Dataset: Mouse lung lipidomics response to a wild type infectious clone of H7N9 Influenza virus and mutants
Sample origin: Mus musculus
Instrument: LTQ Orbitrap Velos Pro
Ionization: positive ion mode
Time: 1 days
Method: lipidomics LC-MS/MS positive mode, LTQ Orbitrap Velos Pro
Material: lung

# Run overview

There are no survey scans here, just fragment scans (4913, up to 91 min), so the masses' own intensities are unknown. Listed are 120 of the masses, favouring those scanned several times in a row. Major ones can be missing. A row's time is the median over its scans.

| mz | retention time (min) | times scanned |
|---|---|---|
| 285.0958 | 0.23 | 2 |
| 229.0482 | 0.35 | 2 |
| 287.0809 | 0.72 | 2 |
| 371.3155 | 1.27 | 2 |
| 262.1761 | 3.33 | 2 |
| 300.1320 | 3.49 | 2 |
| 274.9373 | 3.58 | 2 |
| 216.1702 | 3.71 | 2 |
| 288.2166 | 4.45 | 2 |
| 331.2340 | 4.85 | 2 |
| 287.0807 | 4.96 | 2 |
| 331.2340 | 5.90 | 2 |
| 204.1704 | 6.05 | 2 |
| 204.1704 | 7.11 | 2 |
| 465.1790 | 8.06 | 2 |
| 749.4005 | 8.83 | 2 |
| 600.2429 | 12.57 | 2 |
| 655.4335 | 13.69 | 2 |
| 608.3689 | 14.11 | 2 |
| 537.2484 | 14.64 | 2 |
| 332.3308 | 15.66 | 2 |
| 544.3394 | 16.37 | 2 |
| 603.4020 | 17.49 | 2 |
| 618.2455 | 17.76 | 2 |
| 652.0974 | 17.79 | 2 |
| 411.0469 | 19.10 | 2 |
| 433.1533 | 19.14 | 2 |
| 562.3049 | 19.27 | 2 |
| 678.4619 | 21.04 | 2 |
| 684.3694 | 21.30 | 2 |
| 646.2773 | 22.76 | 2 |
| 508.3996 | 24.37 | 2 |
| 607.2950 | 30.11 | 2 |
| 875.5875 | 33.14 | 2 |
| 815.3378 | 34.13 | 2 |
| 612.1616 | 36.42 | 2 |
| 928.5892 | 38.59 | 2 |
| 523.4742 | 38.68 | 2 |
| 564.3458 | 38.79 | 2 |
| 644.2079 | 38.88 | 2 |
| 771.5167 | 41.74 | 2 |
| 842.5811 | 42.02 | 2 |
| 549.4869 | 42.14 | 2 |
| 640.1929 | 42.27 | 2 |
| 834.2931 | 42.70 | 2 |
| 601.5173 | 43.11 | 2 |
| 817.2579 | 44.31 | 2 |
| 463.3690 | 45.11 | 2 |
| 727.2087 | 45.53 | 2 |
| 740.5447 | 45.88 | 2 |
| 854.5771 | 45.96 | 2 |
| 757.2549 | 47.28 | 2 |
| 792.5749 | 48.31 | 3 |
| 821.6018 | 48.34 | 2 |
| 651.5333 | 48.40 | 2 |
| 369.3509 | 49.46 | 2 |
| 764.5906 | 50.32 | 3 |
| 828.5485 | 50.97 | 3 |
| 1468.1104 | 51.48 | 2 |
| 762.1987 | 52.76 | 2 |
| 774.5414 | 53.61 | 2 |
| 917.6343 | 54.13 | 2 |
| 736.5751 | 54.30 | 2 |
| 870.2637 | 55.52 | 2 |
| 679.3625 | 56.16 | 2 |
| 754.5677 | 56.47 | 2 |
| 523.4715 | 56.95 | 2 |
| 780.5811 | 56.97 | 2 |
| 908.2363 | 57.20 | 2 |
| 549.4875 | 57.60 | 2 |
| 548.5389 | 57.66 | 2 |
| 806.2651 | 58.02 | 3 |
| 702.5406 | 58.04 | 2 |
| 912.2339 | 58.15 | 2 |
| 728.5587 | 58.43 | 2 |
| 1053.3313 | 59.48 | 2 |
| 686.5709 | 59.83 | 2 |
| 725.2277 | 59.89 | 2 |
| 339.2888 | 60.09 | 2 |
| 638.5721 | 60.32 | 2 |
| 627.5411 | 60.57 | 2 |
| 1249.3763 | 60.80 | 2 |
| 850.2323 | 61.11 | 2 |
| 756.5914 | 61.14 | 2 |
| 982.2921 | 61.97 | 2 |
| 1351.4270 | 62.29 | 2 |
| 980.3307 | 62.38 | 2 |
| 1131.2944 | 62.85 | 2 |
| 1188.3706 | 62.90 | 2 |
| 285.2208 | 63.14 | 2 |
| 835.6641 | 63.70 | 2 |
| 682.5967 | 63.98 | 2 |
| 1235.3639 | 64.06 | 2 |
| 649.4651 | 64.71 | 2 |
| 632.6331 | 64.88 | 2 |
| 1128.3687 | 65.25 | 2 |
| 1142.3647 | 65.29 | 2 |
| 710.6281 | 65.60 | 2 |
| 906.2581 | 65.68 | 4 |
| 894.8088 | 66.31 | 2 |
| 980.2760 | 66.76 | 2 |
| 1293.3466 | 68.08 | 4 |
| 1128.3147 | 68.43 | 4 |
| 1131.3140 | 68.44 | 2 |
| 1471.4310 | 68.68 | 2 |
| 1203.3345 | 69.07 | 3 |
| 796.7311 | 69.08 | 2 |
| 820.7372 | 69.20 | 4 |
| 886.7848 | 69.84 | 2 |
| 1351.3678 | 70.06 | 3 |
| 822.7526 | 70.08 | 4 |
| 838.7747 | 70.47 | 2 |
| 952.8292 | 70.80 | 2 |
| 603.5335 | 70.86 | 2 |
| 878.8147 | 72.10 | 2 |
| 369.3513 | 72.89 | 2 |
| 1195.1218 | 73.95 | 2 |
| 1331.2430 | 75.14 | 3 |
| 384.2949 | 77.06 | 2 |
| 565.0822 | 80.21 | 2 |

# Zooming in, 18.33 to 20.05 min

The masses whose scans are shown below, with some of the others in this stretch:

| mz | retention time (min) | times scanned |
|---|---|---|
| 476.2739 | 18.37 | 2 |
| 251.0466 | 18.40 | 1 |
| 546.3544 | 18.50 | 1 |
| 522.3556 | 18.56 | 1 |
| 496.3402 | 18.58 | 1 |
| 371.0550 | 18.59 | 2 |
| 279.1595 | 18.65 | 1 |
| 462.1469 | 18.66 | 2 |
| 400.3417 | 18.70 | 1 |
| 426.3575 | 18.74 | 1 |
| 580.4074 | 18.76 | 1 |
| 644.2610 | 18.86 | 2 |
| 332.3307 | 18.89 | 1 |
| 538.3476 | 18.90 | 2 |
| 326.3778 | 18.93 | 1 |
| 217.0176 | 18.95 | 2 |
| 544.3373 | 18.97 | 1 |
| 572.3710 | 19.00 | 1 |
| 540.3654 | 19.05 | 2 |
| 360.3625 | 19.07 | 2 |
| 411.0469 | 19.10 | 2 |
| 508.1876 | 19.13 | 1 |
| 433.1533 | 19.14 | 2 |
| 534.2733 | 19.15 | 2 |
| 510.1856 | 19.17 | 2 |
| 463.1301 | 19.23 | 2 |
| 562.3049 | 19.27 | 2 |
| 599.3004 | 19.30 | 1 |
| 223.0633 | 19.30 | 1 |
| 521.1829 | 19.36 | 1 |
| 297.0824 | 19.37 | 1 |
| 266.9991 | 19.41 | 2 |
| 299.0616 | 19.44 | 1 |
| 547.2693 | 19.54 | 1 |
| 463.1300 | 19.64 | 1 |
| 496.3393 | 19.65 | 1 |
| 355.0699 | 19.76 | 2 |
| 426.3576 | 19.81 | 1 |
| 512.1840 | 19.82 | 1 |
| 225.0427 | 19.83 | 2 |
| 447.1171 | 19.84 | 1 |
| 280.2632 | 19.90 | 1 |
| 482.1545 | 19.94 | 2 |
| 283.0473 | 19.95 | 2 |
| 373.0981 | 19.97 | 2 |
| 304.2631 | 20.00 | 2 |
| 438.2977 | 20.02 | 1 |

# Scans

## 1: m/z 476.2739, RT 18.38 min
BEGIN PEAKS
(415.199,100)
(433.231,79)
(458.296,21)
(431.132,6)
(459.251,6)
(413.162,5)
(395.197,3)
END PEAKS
The ion is C21H44NNaO7P+. This scan alone may not settle the call. Some main peaks are unassigned, so the spectrum may be mixed.

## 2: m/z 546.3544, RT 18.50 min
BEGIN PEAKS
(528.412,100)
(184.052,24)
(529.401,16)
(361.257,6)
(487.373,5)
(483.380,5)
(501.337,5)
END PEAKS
The ion is C28H53NO7P+. This scan alone may not settle the call. Some main peaks are unassigned, so the spectrum may be mixed.

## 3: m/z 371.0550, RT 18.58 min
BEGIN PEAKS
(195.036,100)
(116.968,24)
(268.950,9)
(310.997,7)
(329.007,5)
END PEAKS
Likely metal adduct ion. (p = 0.78)

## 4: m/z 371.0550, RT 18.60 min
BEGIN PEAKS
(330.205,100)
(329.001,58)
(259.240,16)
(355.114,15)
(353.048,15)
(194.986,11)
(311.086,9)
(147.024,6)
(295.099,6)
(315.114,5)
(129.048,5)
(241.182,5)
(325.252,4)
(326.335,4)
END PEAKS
Likely metal adduct ion. This scan alone may not settle the call. (p = 0.76)

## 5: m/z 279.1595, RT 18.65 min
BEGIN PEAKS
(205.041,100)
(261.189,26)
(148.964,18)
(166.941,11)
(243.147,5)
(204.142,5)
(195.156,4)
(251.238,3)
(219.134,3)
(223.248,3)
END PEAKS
Ion formula probably C16H23O4+. This scan alone may not settle the call. Some main peaks are unassigned, so the spectrum may be mixed.

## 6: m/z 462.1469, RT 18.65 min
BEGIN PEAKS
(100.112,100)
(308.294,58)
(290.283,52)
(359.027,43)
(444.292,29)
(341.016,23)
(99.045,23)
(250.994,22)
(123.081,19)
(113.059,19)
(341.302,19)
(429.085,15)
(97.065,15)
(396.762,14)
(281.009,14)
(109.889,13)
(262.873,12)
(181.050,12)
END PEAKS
By mass alone: 123.081 C8H11O+, 100.112 C6H14N+, 99.045 C5H7O2+.

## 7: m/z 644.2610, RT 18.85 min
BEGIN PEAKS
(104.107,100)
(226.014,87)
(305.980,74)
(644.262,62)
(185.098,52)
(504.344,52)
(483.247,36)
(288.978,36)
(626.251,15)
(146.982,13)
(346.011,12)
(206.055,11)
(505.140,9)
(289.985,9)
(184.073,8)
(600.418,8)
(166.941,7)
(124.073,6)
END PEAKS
Mass differences fit H2O to 626.251. By mass alone: 104.107 C5H14NO+. Commonly read as 104.107 (choline), though other structures fit. Formula candidates: C28H48NNaO10PS+, score 0.12.

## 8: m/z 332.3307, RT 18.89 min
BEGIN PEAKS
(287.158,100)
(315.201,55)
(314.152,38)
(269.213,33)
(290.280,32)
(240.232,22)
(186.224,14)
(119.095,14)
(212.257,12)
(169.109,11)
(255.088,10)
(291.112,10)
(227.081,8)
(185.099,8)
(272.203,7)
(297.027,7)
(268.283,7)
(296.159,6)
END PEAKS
Ion formula probably C23H42N+. Some main peaks are unassigned, so the spectrum may be mixed.

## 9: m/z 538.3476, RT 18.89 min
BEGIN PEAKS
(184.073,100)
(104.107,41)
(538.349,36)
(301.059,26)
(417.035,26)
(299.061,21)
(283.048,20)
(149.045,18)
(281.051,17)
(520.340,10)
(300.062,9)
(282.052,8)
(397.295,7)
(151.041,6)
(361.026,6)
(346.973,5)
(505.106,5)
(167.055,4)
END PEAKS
Mass differences fit H2O to 520.340. By mass alone: 104.107 C5H14NO+. Commonly read as 104.107 (choline), though other structures fit.

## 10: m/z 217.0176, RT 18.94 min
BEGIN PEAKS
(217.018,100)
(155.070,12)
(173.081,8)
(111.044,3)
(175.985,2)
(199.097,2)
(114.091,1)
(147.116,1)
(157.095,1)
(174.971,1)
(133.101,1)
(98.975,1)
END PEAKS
By mass alone: 111.044 C6H7O2+.

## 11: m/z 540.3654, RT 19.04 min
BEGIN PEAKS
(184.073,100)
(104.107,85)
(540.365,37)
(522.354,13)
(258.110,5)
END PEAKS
Likely formula C26H54NO8P ([M+H]+, ion C26H55NO8P+). (p = 0.91). Likely class: Glycerophospholipids.
Annotated peaks: 540.365: C26H55NO8P+ precursor; 522.354: C26H53NO7P+ (loss of H2O); 258.110: C8H21NO6P+; 184.073: C5H15NO4P+; 104.107: C5H14NO+

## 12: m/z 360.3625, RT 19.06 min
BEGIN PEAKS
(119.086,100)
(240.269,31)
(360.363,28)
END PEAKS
Tentatively (4-ethylphenyl)methyl-dimethyl-tetradecylazanium, CCCCCCCCCCCCCC[N+](C)(C)Cc1ccc(CC)cc1 or a related isomer (C25H46N, [M]+). (p = 0.52).
Annotated peaks: 360.363: C25H46N+ precursor; 240.269: C16H34N+; 119.086: C9H11+
Chance of each structure for C25H46N [M]+: (4-ethylphenyl)methyl-dimethyl-tetradecylazanium, CCCCCCCCCCCCCC[N+](C)(C)Cc1ccc(CC)cc1 (37%); not listed (63%)

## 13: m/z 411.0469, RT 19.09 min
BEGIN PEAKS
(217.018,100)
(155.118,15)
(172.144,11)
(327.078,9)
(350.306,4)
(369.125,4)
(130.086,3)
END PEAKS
By mass alone: 172.144 C8H18N3O+, 155.118 C8H15N2O+.

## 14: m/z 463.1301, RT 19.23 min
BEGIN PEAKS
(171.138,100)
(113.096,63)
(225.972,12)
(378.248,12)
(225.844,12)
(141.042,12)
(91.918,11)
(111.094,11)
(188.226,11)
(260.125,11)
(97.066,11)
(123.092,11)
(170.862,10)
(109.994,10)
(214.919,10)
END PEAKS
By mass alone: 171.138 C10H19O2+, 123.092 C7H11N2+, 113.096 C7H13O+, 97.066 C6H9O+. Formula candidates: C16H23N4O12+, score 0.17.

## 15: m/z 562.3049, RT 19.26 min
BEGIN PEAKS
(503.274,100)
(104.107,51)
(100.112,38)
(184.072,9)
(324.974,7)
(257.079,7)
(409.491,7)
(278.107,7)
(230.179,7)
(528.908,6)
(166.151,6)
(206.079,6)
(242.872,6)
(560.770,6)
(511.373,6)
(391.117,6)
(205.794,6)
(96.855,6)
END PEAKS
By mass alone: 104.107 C5H14NO+, 100.112 C6H14N+. Commonly read as 104.107 (choline), though other structures fit.

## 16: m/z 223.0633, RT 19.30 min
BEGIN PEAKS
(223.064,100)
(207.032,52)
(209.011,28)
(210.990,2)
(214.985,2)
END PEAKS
Likely siloxane background ion. This scan alone may not settle the call. (p = 0.93)

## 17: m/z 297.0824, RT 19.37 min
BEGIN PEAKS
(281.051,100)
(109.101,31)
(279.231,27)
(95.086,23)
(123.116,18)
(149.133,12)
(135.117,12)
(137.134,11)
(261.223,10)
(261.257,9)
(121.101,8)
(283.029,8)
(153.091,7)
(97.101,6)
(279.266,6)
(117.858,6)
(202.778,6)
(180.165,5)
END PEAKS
Likely siloxane background ion. (p = 0.95)

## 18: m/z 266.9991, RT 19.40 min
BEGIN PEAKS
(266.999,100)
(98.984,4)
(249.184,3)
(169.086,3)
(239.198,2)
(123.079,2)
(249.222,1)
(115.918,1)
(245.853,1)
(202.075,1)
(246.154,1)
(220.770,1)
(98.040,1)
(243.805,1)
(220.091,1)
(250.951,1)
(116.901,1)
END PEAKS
Likely inorganic or metal-containing ion. This scan alone may not settle the call. (p = 0.78)

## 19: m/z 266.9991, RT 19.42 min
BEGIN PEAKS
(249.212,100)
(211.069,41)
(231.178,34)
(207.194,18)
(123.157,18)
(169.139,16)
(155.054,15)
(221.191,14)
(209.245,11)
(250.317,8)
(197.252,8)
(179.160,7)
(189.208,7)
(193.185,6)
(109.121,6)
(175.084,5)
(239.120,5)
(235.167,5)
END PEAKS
Likely inorganic or metal-containing ion. This scan alone may not settle the call. (p = 0.78)

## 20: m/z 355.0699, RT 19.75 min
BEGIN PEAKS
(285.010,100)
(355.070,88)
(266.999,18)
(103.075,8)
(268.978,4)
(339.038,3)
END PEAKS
Likely siloxane background ion. (p = 0.95)

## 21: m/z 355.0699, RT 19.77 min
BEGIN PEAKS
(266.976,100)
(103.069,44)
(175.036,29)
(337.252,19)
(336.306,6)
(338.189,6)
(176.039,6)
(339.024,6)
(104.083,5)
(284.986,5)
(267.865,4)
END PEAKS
Likely siloxane background ion. This scan alone may not settle the call. (p = 0.93)

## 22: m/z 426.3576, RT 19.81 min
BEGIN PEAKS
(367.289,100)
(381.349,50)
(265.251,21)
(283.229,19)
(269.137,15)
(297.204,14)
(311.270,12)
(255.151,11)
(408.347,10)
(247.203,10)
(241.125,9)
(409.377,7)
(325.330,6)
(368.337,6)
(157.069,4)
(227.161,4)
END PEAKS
Ion formula probably C25H48NO4+.

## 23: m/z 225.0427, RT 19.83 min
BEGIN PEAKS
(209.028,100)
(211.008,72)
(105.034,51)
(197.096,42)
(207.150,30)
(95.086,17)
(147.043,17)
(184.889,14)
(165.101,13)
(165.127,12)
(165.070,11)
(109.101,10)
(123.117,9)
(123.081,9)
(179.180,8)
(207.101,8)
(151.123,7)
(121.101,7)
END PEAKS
Unassigned.

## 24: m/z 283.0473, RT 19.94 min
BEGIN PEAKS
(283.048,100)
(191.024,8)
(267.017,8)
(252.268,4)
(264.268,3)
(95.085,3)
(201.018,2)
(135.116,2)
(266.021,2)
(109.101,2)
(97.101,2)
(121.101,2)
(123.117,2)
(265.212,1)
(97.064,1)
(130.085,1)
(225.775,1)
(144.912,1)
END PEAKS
Mass differences fit NH3 to 266.021. By mass alone: 97.101 C7H13+, 95.085 C7H11+.

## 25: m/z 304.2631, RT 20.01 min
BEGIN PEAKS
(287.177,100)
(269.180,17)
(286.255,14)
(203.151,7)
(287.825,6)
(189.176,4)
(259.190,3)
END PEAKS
The ion is C20H34NO+. This scan alone may not settle the call. Some main peaks are unassigned, so the spectrum may be mixed.

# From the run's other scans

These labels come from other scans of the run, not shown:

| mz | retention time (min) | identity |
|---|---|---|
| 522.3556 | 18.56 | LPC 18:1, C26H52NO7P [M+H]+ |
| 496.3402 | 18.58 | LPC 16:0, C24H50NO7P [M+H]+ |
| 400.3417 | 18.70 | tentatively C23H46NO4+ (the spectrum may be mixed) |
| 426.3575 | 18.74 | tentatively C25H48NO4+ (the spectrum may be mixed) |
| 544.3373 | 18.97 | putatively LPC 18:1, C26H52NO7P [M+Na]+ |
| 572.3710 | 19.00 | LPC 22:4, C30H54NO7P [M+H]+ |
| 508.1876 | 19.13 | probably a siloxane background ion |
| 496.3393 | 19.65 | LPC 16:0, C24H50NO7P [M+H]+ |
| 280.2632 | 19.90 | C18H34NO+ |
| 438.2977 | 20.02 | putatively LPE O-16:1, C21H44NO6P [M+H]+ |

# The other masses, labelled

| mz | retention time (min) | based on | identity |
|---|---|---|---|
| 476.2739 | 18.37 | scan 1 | probably C21H44NNaO7P+ (the spectrum may be mixed) |
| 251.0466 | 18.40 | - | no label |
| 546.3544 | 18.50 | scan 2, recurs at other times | probably C28H53NO7P+ (the spectrum may be mixed) (perhaps background, or a peak's tail) |
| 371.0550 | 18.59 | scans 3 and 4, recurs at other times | probably a metal adduct ion (perhaps background, or a peak's tail) |
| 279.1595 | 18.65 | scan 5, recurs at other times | tentatively C16H23O4+ (the spectrum may be mixed) (perhaps background, or a peak's tail) |
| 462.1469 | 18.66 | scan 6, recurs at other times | no label (perhaps background, or a peak's tail) |
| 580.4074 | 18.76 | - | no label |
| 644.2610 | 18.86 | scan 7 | no label |
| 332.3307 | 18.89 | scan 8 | tentatively C23H42N+ (the spectrum may be mixed) |
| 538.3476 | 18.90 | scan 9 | no label |
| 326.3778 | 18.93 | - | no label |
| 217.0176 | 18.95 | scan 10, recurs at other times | no label (perhaps background, or a peak's tail) |
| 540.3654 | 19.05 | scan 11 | probably C26H54NO8P [M+H]+ |
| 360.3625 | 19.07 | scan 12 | tentatively (4-ethylphenyl)methyl-dimethyl-tetradecylazanium or an isomer, C25H46N [M]+, usually a lab contaminant |
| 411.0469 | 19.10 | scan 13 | no label |
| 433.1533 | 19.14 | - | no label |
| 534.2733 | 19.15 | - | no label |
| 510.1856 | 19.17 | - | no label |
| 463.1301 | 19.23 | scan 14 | no label |
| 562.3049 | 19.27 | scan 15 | no label |
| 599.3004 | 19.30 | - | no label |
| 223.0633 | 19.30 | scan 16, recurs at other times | probably a siloxane background ion (perhaps background, or a peak's tail) |
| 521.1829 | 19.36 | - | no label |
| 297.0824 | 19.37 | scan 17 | probably a siloxane background ion |
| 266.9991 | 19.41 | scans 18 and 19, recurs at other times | probably an inorganic or metal-containing ion (perhaps background, or a peak's tail) |
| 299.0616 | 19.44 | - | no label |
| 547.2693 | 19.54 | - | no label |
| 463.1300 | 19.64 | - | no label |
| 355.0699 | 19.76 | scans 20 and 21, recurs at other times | probably a siloxane background ion (perhaps background, or a peak's tail) |
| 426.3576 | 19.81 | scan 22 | tentatively C25H48NO4+ |
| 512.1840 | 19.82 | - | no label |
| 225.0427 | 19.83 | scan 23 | no label |
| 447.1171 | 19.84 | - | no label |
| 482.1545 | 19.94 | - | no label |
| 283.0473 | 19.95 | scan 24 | no label |
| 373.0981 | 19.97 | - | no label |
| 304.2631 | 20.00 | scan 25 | probably C20H34NO+ (the spectrum may be mixed) |